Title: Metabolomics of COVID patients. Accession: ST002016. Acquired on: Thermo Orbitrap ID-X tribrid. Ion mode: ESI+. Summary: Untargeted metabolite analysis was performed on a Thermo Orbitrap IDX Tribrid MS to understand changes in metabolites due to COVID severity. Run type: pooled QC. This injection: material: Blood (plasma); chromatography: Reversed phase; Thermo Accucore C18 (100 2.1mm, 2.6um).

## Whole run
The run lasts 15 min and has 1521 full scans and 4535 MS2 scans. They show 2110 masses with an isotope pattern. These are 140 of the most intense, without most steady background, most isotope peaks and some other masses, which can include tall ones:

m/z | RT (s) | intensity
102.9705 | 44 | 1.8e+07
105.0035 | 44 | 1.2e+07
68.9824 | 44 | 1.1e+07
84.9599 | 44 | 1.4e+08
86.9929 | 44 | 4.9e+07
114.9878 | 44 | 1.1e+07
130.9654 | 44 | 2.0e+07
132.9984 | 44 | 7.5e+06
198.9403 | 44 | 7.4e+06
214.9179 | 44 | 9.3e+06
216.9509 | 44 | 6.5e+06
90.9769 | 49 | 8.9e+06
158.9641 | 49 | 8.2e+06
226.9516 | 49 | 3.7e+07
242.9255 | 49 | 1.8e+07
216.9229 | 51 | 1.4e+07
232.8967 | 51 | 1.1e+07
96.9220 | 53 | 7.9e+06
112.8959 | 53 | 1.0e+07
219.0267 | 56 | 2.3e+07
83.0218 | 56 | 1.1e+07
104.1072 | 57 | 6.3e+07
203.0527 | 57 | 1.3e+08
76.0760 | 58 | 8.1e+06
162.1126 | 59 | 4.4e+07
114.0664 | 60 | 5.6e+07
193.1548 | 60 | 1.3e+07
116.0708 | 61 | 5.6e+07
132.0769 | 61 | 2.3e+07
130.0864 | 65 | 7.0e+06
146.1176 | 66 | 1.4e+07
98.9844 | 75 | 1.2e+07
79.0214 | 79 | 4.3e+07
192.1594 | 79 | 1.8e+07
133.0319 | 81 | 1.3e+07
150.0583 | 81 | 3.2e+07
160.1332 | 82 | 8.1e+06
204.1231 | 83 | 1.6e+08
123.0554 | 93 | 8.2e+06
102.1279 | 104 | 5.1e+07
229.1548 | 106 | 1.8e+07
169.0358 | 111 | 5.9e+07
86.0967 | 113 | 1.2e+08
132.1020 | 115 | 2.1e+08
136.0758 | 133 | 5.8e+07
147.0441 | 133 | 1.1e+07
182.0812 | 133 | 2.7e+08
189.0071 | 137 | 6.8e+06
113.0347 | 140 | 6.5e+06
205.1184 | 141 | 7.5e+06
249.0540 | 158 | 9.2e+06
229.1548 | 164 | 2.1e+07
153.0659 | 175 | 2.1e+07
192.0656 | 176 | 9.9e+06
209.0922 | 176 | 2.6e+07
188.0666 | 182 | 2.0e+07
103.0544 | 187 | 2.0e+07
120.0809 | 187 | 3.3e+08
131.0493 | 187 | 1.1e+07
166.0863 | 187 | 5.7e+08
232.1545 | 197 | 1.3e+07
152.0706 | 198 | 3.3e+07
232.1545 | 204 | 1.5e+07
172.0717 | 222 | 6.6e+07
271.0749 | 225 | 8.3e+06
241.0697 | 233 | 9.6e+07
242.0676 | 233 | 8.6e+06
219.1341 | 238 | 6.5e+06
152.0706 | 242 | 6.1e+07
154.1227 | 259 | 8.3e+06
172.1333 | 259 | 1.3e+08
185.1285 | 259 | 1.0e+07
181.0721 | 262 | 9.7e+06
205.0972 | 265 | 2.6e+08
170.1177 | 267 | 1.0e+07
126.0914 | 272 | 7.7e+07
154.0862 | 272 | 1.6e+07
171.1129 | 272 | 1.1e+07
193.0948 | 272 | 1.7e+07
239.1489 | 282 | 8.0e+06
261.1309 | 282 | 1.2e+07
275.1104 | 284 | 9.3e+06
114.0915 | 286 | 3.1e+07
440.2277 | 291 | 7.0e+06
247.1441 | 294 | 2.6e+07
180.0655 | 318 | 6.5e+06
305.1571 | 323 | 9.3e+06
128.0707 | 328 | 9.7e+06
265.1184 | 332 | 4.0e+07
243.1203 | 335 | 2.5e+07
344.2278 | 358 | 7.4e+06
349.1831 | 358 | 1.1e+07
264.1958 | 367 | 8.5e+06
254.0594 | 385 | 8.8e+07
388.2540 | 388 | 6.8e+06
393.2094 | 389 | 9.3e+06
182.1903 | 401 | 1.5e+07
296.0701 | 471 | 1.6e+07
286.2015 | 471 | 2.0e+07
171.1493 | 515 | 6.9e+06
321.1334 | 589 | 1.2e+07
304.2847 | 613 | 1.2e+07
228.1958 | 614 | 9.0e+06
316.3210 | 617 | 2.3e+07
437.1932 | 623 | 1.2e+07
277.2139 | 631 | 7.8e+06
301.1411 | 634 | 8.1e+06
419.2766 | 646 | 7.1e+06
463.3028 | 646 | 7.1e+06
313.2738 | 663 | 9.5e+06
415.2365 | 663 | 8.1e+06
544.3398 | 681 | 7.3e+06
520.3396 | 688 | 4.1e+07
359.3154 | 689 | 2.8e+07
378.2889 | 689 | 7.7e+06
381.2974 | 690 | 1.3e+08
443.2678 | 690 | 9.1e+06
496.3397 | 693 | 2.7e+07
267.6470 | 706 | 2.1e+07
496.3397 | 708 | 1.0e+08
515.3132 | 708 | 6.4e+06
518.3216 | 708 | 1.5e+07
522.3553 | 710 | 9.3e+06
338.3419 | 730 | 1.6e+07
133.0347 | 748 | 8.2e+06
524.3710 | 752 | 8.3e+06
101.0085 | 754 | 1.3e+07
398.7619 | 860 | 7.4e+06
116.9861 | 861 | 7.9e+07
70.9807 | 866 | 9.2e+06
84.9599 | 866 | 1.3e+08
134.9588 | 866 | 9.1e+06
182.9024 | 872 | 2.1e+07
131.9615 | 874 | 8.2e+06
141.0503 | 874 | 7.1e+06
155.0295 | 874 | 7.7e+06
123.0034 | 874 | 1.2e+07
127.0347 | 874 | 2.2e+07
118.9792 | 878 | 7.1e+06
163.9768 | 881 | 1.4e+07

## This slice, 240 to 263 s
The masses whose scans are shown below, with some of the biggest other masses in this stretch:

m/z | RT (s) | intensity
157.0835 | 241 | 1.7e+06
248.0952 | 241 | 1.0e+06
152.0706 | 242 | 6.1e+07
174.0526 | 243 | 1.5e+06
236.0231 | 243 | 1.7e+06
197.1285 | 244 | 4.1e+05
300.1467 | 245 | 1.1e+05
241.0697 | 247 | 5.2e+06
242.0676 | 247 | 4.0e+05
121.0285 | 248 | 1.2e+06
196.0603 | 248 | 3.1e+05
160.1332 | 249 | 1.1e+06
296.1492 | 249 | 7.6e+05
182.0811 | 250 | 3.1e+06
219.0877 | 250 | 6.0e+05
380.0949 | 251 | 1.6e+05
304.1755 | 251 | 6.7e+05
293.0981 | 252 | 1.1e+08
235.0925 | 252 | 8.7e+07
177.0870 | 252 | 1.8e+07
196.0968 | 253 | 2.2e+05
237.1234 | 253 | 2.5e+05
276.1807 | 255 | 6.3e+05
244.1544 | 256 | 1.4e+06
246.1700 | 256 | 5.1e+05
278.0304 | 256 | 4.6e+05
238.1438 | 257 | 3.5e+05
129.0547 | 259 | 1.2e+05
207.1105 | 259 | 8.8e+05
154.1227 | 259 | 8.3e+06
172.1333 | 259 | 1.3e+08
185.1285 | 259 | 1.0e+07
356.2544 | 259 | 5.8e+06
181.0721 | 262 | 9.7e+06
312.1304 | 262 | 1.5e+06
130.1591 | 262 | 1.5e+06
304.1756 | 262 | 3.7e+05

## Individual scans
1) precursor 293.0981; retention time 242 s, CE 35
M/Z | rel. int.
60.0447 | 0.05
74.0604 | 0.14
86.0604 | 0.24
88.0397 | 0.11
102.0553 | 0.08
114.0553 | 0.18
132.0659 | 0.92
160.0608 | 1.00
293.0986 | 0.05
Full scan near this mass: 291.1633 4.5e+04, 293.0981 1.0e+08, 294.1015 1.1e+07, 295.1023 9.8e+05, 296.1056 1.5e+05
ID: EDTA, C10H16N2O8, [M+H]+, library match (level 2). SMILES OC(=O)CN(CCN(CC(=O)O)CC(=O)O)CC(=O)O. (Organic acids and derivatives / Carboxylic acids and derivatives).
Fragment ions: 293.0986 = precursor; 160.0608 = C6H10NO4+ from *CCN(CC(=O)O)CC(=O)O; 132.0659 = C5H10NO3+; 114.0553 = C5H8NO2+; 102.0553 = C4H8NO2+; 88.0397 = C3H6NO2+; 86.0604 = C4H8NO+; 74.0604 = C3H8NO+; 60.0447 = C2H6NO+

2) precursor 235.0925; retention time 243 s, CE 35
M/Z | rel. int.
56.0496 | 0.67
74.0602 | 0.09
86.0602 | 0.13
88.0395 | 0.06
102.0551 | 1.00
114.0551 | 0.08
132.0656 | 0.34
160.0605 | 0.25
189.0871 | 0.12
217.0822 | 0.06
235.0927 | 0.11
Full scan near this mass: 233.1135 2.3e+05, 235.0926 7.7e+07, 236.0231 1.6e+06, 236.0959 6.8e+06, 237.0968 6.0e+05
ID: Likely Ethylenediaminetriacetic acid, O=C(O)CNCCN(CC(=O)O)CC(=O)O (C8H14N2O6, [M+H]+). Confidence 0.71. Likely class: Carboxylic acids and derivatives.
Possible structures for C8H14N2O6 [M+H]+ (probability): Ethylenediaminetriacetic acid, O=C(O)CNCCN(CC(=O)O)CC(=O)O 0.71; something else 0.29
Fragment ions: 235.0927 = precursor; 217.0822 = C8H13N2O5+ loss of H2O; 189.0871 = C7H13N2O4+ loss of CH2O2; 160.0605 = C6H10NO4+ from *CCN(CC(=O)O)CC(=O)O; 132.0656 = C5H10NO3+; 114.0551 = C5H8NO2+; 102.0551 = C4H8NO2+ from *CCNCC(=O)O; 88.0395 = C3H6NO2+; 86.0602 = C4H8NO+; 74.0602 = C3H8NO+; 56.0496 = C3H6N+

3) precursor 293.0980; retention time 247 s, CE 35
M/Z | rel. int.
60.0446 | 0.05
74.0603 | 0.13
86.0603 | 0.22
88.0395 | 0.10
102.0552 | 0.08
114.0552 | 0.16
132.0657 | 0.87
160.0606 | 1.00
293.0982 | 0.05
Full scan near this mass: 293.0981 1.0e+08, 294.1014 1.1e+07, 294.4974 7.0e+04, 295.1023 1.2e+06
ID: EDTA, C10H16N2O8, [M+H]+, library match (level 2). SMILES C(C(=O)O)N(CCN(CC(=O)O)CC(=O)O)CC(=O)O. Belongs to Organic acids and derivatives / Carboxylic acids and derivatives.
Fragment ions: 293.0982 = precursor; 160.0606 = C6H10NO4+ from *CCN(CC(=O)O)CC(=O)O; 132.0657 = C5H10NO3+; 114.0552 = C5H8NO2+; 102.0552 = C4H8NO2+; 88.0395 = C3H6NO2+; 86.0603 = C4H8NO+; 74.0603 = C3H8NO+; 60.0446 = C2H6NO+

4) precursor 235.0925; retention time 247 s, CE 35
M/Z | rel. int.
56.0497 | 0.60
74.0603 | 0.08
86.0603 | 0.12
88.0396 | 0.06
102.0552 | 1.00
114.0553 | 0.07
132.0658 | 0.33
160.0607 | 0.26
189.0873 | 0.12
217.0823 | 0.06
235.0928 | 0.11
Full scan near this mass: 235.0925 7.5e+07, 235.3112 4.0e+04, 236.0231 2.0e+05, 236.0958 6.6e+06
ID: Likely Ethylenediaminetriacetic acid, O=C(O)CNCCN(CC(=O)O)CC(=O)O (C8H14N2O6, [M+H]+). Confidence 0.71. Likely class: Carboxylic acids and derivatives.
Possible structures for C8H14N2O6 [M+H]+ (probability): Ethylenediaminetriacetic acid, O=C(O)CNCCN(CC(=O)O)CC(=O)O 0.71; something else 0.29
Fragment ions: 235.0928 = precursor; 217.0823 = C8H13N2O5+ loss of H2O; 189.0873 = C7H13N2O4+ loss of CH2O2; 160.0607 = C6H10NO4+ from *CCN(CC(=O)O)CC(=O)O; 132.0658 = C5H10NO3+; 114.0553 = C5H8NO2+; 102.0552 = C4H8NO2+ from *CCNCC(=O)O; 88.0396 = C3H6NO2+; 86.0603 = C4H8NO+; 74.0603 = C3H8NO+; 56.0497 = C3H6N+

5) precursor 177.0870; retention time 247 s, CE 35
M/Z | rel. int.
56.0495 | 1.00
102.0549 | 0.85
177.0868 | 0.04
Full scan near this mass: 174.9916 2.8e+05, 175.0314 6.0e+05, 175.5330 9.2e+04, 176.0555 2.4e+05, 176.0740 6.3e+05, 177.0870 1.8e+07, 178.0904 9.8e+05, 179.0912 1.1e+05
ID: Likely formula C6H12N2O4 ([M+H]+, ion C6H13N2O4+). Confidence 0.97. Likely class: Carboxylic acids and derivatives.
Possible structures for C6H12N2O4 [M+H]+ (probability): Ethylenediaminediacetic acid, O=C(O)CNCCNCC(=O)O 0.57; 2-[2-aminoethyl(carboxymethyl)amino]acetic acid, NCCN(CC(=O)O)CC(=O)O 0.11; something else 0.32
Fragment ions: 177.0868 = precursor; 102.0549 = C4H8NO2+ loss of C2H5NO2; 56.0495 = C3H6N+

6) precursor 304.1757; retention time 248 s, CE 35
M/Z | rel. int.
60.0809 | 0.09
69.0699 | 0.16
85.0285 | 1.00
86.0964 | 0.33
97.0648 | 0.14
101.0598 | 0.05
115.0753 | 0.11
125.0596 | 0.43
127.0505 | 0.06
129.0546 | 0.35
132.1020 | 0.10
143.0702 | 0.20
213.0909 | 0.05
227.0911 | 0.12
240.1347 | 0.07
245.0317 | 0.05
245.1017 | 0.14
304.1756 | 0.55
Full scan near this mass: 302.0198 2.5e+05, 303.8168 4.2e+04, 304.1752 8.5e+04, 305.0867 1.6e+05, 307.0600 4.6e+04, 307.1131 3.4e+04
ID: Level 3: CAR 7:1;O2 | C14H25NO6 | [M+H]+. Only the carbons, unsaturation and extra oxygens of the chain are known.
Fragment ions: 304.1756 = precursor; 245.1017 = C11H17O6+ loss of C3H9N; 227.0911 = C11H15O5+; 143.0702 = C7H11O3+; 132.1020 = C6H14NO2+; 129.0546 = C6H9O3+; 125.0596 = C7H9O2+; 115.0753 = C6H11O2+; 101.0598 = C5H9O2+; 97.0648 = C6H9O+; 86.0964 = C5H12N+; 85.0285 = C4H5O2+; 69.0699 = C5H9+; 60.0809 = C3H10N+

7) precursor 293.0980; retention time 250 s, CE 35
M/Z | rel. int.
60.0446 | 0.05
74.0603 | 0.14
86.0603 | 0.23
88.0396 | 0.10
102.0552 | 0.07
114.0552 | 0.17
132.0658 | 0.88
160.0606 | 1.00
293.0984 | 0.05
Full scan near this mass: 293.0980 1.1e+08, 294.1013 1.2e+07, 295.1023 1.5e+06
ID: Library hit: EDTA; C10H16N2O8; [M+H]+; O=C(O)CN(CCN(CC(=O)O)CC(=O)O)CC(=O)O. Belongs to Carboxylic acids and derivatives.
Fragment ions: 293.0984 = precursor; 160.0606 = C6H10NO4+ from *CCN(CC(=O)O)CC(=O)O; 132.0658 = C5H10NO3+; 114.0552 = C5H8NO2+; 102.0552 = C4H8NO2+; 88.0396 = C3H6NO2+; 86.0603 = C4H8NO+; 74.0603 = C3H8NO+; 60.0446 = C2H6NO+

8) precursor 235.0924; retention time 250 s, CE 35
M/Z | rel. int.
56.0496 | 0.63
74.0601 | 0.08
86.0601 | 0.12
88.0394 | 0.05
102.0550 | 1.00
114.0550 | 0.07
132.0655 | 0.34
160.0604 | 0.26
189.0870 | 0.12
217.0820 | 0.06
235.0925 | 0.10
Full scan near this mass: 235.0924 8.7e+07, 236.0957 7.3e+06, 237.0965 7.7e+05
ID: Likely Ethylenediaminetriacetic acid, O=C(O)CNCCN(CC(=O)O)CC(=O)O (C8H14N2O6, [M+H]+). Confidence 0.71. Likely class: Carboxylic acids and derivatives.
Possible structures for C8H14N2O6 [M+H]+ (probability): Ethylenediaminetriacetic acid, O=C(O)CNCCN(CC(=O)O)CC(=O)O 0.71; something else 0.29
Fragment ions: 235.0925 = precursor; 217.0820 = C8H13N2O5+ loss of H2O; 189.0870 = C7H13N2O4+ loss of CH2O2; 160.0604 = C6H10NO4+ from *CCN(CC(=O)O)CC(=O)O; 132.0655 = C5H10NO3+; 114.0550 = C5H8NO2+; 102.0550 = C4H8NO2+ from *CCNCC(=O)O; 88.0394 = C3H6NO2+; 86.0601 = C4H8NO+; 74.0601 = C3H8NO+; 56.0496 = C3H6N+

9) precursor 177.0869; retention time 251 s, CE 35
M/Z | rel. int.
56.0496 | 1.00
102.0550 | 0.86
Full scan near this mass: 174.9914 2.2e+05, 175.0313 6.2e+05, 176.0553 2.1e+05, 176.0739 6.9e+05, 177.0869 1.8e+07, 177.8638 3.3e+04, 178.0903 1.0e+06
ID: Likely formula C6H12N2O4 ([M+H]+, ion C6H13N2O4+). Confidence 0.97. Likely class: Carboxylic acids and derivatives.
Possible structures for C6H12N2O4 [M+H]+ (probability): Ethylenediaminediacetic acid, O=C(O)CNCCNCC(=O)O 0.57; 2-[2-aminoethyl(carboxymethyl)amino]acetic acid, NCCN(CC(=O)O)CC(=O)O 0.11; something else 0.32
Fragment ions: 102.0550 = C4H8NO2+ loss of C2H5NO2; 56.0496 = C3H6N+

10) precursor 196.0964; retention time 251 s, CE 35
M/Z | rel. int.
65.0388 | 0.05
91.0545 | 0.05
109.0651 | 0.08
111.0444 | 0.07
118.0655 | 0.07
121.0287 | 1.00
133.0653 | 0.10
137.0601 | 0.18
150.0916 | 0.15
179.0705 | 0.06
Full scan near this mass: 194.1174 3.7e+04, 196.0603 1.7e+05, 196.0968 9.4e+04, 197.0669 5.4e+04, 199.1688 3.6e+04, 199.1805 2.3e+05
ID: Composition C10H14NO3+; not identified further. Confidence 0.99.
Fragment ions: 179.0705 = C10H11O3+ loss of NH3; 150.0916 = C9H12NO+ loss of CH2O2; 137.0601 = C8H9O2+ loss of C2H5NO; 133.0653 = C9H9O+ loss of CH5NO2; 121.0287 = C7H5O2+ loss of C3H9NO; 118.0655 = C8H8N+ loss of C2H6O3; 111.0444 = C6H7O2+ loss of C4H7NO; 109.0651 = C7H9O+ loss of C3H5NO2; 91.0545 = C7H7+; 65.0388 = C5H5+

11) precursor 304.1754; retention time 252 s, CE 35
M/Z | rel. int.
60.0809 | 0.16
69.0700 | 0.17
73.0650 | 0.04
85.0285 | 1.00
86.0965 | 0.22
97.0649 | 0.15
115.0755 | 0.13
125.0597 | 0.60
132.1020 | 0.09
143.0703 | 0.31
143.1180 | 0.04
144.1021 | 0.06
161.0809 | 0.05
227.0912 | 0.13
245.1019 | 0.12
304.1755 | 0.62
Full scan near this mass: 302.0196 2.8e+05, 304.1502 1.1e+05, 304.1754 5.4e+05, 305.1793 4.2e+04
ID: [M+H]+ of CAR 7:1;O2, C14H25NO6 (rule-based lipid annotation).
Fragment ions: 304.1755 = precursor; 245.1019 = C11H17O6+ loss of C3H9N; 227.0912 = C11H15O5+; 161.0809 = C7H13O4+; 144.1021 = C7H14NO2+; 143.0703 = C7H11O3+; 132.1020 = C6H14NO2+; 125.0597 = C7H9O2+; 115.0755 = C6H11O2+; 97.0649 = C6H9O+; 86.0965 = C5H12N+; 85.0285 = C4H5O2+; 73.0650 = C4H9O+; 69.0700 = C5H9+; 60.0809 = C3H10N+

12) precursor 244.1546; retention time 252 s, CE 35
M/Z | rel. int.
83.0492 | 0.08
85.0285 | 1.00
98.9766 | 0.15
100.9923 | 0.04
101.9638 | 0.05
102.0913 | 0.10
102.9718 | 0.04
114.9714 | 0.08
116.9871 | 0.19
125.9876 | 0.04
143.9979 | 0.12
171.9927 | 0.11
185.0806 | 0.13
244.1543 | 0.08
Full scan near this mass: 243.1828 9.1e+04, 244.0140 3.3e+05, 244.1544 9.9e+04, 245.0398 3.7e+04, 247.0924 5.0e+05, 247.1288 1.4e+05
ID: Composition C12H22NO4+; not identified further. Confidence 1.00. Likely class: Fatty Acyls.
Fragment ions: 244.1543 = precursor; 185.0806 = C9H13O4+ loss of C3H9N; 102.0913 = C5H12NO+; 85.0285 = C4H5O2+; 83.0492 = C5H7O+

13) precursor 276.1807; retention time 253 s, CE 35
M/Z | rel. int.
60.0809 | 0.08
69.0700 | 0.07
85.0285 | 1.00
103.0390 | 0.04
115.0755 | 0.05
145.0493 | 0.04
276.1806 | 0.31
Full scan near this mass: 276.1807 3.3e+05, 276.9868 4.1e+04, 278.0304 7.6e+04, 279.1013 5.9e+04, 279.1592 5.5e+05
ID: Level 3: CAR 6:0;O | C13H25NO5 | [M+H]+.
Fragment ions: 276.1806 = precursor; 145.0493 = C6H9O4+; 115.0755 = C6H11O2+; 103.0390 = C4H7O3+; 85.0285 = C4H5O2+; 69.0700 = C5H9+; 60.0809 = C3H10N+

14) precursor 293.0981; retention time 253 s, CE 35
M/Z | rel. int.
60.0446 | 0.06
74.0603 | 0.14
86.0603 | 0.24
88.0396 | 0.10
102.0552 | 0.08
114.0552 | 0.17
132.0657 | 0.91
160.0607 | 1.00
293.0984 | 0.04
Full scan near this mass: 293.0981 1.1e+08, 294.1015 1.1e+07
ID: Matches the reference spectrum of EDTA. Formula C10H16N2O8, ion [M+H]+, structure O=C(O)CN(CCN(CC(=O)O)CC(=O)O)CC(=O)O. Belongs to Organic acids and derivatives > Carboxylic acids and derivatives.
Fragment ions: 293.0984 = precursor; 160.0607 = C6H10NO4+ from *CCN(CC(=O)O)CC(=O)O; 132.0657 = C5H10NO3+; 114.0552 = C5H8NO2+; 102.0552 = C4H8NO2+; 88.0396 = C3H6NO2+; 86.0603 = C4H8NO+; 74.0603 = C3H8NO+; 60.0446 = C2H6NO+

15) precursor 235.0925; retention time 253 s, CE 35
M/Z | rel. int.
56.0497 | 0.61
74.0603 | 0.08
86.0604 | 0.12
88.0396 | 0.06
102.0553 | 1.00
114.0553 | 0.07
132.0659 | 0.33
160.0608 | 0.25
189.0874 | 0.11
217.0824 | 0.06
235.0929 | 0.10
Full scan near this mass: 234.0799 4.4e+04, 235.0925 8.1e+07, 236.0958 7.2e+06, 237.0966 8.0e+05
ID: Likely Ethylenediaminetriacetic acid, O=C(O)CNCCN(CC(=O)O)CC(=O)O (C8H14N2O6, [M+H]+). Confidence 0.71. Likely class: Carboxylic acids and derivatives.
Possible structures for C8H14N2O6 [M+H]+ (probability): Ethylenediaminetriacetic acid, O=C(O)CNCCN(CC(=O)O)CC(=O)O 0.71; something else 0.29
Fragment ions: 235.0929 = precursor; 217.0824 = C8H13N2O5+ loss of H2O; 189.0874 = C7H13N2O4+ loss of CH2O2; 160.0608 = C6H10NO4+ from *CCN(CC(=O)O)CC(=O)O; 132.0659 = C5H10NO3+; 114.0553 = C5H8NO2+; 102.0553 = C4H8NO2+ from *CCNCC(=O)O; 88.0396 = C3H6NO2+; 86.0604 = C4H8NO+; 74.0603 = C3H8NO+; 56.0497 = C3H6N+

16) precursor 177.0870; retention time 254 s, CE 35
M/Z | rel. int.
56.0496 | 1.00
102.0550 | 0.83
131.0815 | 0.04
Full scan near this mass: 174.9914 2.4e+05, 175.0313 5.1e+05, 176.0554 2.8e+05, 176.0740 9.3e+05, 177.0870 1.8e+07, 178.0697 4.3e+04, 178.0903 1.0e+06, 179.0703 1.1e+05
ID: Likely formula C6H12N2O4 ([M+H]+, ion C6H13N2O4+). Confidence 0.97. Likely class: Carboxylic acids and derivatives.
Possible structures for C6H12N2O4 [M+H]+ (probability): Ethylenediaminediacetic acid, O=C(O)CNCCNCC(=O)O 0.57; 2-[2-aminoethyl(carboxymethyl)amino]acetic acid, NCCN(CC(=O)O)CC(=O)O 0.11; something else 0.32
Fragment ions: 131.0815 = C5H11N2O2+ loss of CH2O2; 102.0550 = C4H8NO2+ loss of C2H5NO2; 56.0496 = C3H6N+

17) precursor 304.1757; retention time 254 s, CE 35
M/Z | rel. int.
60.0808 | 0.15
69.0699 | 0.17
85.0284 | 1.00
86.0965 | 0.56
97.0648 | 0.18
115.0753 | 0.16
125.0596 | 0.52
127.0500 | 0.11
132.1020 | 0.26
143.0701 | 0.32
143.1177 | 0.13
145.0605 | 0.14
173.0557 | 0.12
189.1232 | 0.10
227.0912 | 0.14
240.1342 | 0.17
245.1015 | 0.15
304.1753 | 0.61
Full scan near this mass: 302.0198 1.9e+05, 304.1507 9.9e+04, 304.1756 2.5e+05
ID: Fragments are those of a acylcarnitine. Mass fits CAR 7:1;O2, C14H25NO6, as [M+H]+.
Fragment ions: 304.1753 = precursor; 245.1015 = C11H17O6+ loss of C3H9N; 227.0912 = C11H15O5+; 143.0701 = C7H11O3+; 132.1020 = C6H14NO2+; 125.0596 = C7H9O2+; 115.0753 = C6H11O2+; 97.0648 = C6H9O+; 86.0965 = C5H12N+; 85.0284 = C4H5O2+; 69.0699 = C5H9+; 60.0808 = C3H10N+

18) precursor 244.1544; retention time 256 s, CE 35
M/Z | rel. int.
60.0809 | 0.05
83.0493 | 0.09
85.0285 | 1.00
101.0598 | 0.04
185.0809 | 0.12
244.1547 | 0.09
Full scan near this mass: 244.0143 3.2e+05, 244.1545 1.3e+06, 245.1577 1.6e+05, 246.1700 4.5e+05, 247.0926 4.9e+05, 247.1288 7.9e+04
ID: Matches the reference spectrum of CAR 5:1: C12H22NO4, ion [M]+. Compound class: acylcarnitine.
Fragment ions: 244.1547 = precursor; 185.0809 = C9H13O4+ loss of C3H9N; 101.0598 = C5H9O2+; 85.0285 = C4H5O2+; 83.0493 = C5H7O+; 60.0809 = C3H10N+

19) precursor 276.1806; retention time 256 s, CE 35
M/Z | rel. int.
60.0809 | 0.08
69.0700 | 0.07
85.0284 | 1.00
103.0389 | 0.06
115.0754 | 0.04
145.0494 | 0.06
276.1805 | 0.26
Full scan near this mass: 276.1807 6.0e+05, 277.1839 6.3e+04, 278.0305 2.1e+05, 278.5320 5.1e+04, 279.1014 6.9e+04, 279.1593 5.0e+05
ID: [M+H]+ of CAR 6:0;O, C13H25NO5 (rule-based lipid annotation).
Fragment ions: 276.1805 = precursor; 145.0494 = C6H9O4+; 115.0754 = C6H11O2+; 103.0389 = C4H7O3+; 85.0284 = C4H5O2+; 69.0700 = C5H9+; 60.0809 = C3H10N+

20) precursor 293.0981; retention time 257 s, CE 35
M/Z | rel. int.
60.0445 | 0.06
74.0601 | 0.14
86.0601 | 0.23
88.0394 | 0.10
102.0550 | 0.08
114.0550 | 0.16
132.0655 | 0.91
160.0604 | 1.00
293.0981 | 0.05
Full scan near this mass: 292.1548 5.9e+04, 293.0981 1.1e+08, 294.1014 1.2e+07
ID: Level 2: EDTA | C10H16N2O8 | [M+H]+ | C(=O)(O)CN(CCN(CC(=O)O)CC(=O)O)CC(=O)O. Belongs to Organic acids and derivatives > Carboxylic acids and derivatives.
Fragment ions: 293.0981 = precursor; 160.0604 = C6H10NO4+ from *CCN(CC(=O)O)CC(=O)O; 132.0655 = C5H10NO3+; 114.0550 = C5H8NO2+; 102.0550 = C4H8NO2+; 88.0394 = C3H6NO2+; 86.0601 = C4H8NO+; 74.0601 = C3H8NO+; 60.0445 = C2H6NO+

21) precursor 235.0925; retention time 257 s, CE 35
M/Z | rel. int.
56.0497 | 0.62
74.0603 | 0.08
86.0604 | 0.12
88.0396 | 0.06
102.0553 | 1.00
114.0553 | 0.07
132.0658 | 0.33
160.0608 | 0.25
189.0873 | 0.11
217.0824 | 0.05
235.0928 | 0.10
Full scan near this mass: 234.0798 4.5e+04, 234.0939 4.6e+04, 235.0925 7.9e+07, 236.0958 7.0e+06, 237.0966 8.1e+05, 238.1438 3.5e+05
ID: Likely Ethylenediaminetriacetic acid, O=C(O)CNCCN(CC(=O)O)CC(=O)O (C8H14N2O6, [M+H]+). Confidence 0.71. Likely class: Carboxylic acids and derivatives.
Possible structures for C8H14N2O6 [M+H]+ (probability): Ethylenediaminetriacetic acid, O=C(O)CNCCN(CC(=O)O)CC(=O)O 0.71; something else 0.29
Fragment ions: 235.0928 = precursor; 217.0824 = C8H13N2O5+ loss of H2O; 189.0873 = C7H13N2O4+ loss of CH2O2; 160.0608 = C6H10NO4+ from *CCN(CC(=O)O)CC(=O)O; 132.0658 = C5H10NO3+; 114.0553 = C5H8NO2+; 102.0553 = C4H8NO2+ from *CCNCC(=O)O; 88.0396 = C3H6NO2+; 86.0604 = C4H8NO+; 74.0603 = C3H8NO+; 56.0497 = C3H6N+

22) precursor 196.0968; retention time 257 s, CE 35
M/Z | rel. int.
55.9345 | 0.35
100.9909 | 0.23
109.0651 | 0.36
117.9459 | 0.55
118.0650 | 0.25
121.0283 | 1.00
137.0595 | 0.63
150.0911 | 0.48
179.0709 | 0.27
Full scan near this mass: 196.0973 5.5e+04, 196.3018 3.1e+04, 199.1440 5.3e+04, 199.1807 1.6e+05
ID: Composition C10H14NO3+; not identified further. Confidence 0.99.
Fragment ions: 179.0709 = C10H11O3+ loss of NH3; 150.0911 = C9H12NO+ loss of CH2O2; 137.0595 = C8H9O2+ loss of C2H5NO; 121.0283 = C7H5O2+ loss of C3H9NO; 118.0650 = C8H8N+ loss of C2H6O3; 109.0651 = C7H9O+ loss of C3H5NO2

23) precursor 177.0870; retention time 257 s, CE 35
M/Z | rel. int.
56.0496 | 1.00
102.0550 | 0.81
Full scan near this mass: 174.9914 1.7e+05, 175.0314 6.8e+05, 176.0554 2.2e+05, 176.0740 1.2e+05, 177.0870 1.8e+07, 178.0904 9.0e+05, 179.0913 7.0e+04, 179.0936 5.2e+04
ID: Likely formula C6H12N2O4 ([M+H]+, ion C6H13N2O4+). Confidence 0.97. Likely class: Carboxylic acids and derivatives.
Possible structures for C6H12N2O4 [M+H]+ (probability): Ethylenediaminediacetic acid, O=C(O)CNCCNCC(=O)O 0.57; 2-[2-aminoethyl(carboxymethyl)amino]acetic acid, NCCN(CC(=O)O)CC(=O)O 0.11; something else 0.32
Fragment ions: 102.0550 = C4H8NO2+ loss of C2H5NO2; 56.0496 = C3H6N+

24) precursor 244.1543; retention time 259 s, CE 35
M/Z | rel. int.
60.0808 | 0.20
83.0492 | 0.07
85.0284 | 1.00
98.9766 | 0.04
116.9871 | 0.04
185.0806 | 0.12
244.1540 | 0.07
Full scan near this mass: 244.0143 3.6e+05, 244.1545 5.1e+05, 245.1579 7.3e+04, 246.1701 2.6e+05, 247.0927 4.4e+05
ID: Composition C12H22NO4+; not identified further. Confidence 1.00. Likely class: Fatty Acyls.
Fragment ions: 244.1540 = precursor; 185.0806 = C9H13O4+ loss of C3H9N; 85.0284 = C4H5O2+; 83.0492 = C5H7O+; 60.0808 = C3H10N+

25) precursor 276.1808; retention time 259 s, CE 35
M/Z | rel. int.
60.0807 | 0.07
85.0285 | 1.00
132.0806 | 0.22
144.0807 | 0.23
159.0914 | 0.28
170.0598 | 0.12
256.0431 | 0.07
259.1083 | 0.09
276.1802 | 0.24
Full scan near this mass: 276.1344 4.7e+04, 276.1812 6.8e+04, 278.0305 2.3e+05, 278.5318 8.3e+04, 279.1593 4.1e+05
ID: Level 3: CAR 6:0;O | C13H25NO5 | [M+H]+.
Fragment ions: 276.1802 = precursor; 144.0807 = C10H10N+; 132.0806 = C9H10N+; 85.0285 = C4H5O2+; 60.0807 = C3H10N+

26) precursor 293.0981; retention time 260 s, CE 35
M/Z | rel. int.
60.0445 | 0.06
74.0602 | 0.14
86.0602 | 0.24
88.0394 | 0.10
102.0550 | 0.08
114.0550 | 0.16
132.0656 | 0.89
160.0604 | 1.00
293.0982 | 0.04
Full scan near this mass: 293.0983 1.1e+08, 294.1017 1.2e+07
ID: EDTA, C10H16N2O8, [M+H]+, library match (level 2). SMILES C(=O)(O)CN(CCN(CC(=O)O)CC(=O)O)CC(=O)O. Class: Organic acids and derivatives > Carboxylic acids and derivatives.
Fragment ions: 293.0982 = precursor; 160.0604 = C6H10NO4+ from *CCN(CC(=O)O)CC(=O)O; 132.0656 = C5H10NO3+; 114.0550 = C5H8NO2+; 102.0550 = C4H8NO2+; 88.0394 = C3H6NO2+; 86.0602 = C4H8NO+; 74.0602 = C3H8NO+; 60.0445 = C2H6NO+

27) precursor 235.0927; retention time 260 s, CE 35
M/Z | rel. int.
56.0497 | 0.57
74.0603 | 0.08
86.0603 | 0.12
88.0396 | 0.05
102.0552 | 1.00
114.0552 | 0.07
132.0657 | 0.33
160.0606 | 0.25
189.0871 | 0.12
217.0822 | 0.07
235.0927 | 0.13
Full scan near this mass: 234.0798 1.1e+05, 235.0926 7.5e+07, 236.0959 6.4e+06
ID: Likely Ethylenediaminetriacetic acid, O=C(O)CNCCN(CC(=O)O)CC(=O)O (C8H14N2O6, [M+H]+). Confidence 0.71. Likely class: Carboxylic acids and derivatives.
Possible structures for C8H14N2O6 [M+H]+ (probability): Ethylenediaminetriacetic acid, O=C(O)CNCCN(CC(=O)O)CC(=O)O 0.71; something else 0.29
Fragment ions: 235.0927 = precursor; 217.0822 = C8H13N2O5+ loss of H2O; 189.0871 = C7H13N2O4+ loss of CH2O2; 160.0606 = C6H10NO4+ from *CCN(CC(=O)O)CC(=O)O; 132.0657 = C5H10NO3+; 114.0552 = C5H8NO2+; 102.0552 = C4H8NO2+ from *CCNCC(=O)O; 88.0396 = C3H6NO2+; 86.0603 = C4H8NO+; 74.0603 = C3H8NO+; 56.0497 = C3H6N+

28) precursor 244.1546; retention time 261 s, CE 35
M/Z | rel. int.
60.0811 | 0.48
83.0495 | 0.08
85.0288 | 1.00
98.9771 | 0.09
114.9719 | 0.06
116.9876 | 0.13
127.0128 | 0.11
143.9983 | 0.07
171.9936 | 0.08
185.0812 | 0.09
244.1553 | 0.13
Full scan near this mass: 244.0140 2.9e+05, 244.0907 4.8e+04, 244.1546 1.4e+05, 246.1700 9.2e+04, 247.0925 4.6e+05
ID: Composition C12H22NO4+; not identified further. Confidence 1.00. Likely class: Fatty Acyls.
Fragment ions: 244.1553 = precursor; 185.0812 = C9H13O4+ loss of C3H9N; 85.0288 = C4H5O2+; 83.0495 = C5H7O+; 60.0811 = C3H10N+

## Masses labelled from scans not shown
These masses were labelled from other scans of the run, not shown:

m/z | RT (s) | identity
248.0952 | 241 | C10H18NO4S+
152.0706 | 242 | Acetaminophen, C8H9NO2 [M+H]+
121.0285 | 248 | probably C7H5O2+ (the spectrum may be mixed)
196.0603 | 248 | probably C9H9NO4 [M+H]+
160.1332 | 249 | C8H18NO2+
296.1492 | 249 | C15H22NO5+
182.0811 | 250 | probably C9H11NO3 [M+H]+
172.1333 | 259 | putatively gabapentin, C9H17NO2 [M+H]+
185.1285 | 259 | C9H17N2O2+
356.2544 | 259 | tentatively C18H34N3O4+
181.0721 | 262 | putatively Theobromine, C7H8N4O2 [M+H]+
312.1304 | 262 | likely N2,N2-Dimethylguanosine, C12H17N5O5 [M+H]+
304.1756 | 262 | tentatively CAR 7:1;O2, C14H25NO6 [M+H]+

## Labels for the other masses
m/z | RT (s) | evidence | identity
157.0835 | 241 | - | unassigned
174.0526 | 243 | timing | probably [M+Na]+ of the molecule that gives 152.0706 (Acetaminophen)
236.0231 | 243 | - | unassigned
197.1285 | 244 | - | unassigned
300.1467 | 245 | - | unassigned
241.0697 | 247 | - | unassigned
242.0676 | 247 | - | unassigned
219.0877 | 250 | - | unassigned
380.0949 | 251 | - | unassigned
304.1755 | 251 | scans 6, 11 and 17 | CAR 7:1;O2, C14H25NO6 [M+H]+
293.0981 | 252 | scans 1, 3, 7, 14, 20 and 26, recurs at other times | putatively EDTA, C10H16N2O8 [M+H]+, usually a lab contaminant (perhaps background, or a peak's tail)
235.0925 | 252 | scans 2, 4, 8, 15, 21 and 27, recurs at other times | likely Ethylenediaminetriacetic acid, C8H14N2O6 [M+H]+ (perhaps background, or a peak's tail)
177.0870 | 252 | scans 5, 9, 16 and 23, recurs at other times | probably C6H12N2O4 [M+H]+ (perhaps background, or a peak's tail)
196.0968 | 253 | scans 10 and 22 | C10H14NO3+
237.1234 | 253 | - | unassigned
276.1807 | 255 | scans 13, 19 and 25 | CAR 6:0;O, C13H25NO5 [M+H]+
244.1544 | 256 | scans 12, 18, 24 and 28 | putatively CAR 5:1, C12H22NO4 [M]+
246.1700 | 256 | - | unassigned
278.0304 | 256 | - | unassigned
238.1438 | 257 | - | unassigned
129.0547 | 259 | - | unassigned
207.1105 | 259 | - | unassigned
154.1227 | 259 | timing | probably [M+H-H2O]+ of the molecule that gives 172.1333 (putatively gabapentin)
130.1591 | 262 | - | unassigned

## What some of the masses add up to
- At 242 s, 2 masses probably come from one molecule, Acetaminophen (C8H9NO2): 152.0706 [M+H]+ and 174.0526 [M+Na]+.
- At 259 s, 2 masses probably come from one molecule, putatively gabapentin (C9H17NO2): 172.1333 [M+H]+ and 154.1227 [M+H-H2O]+.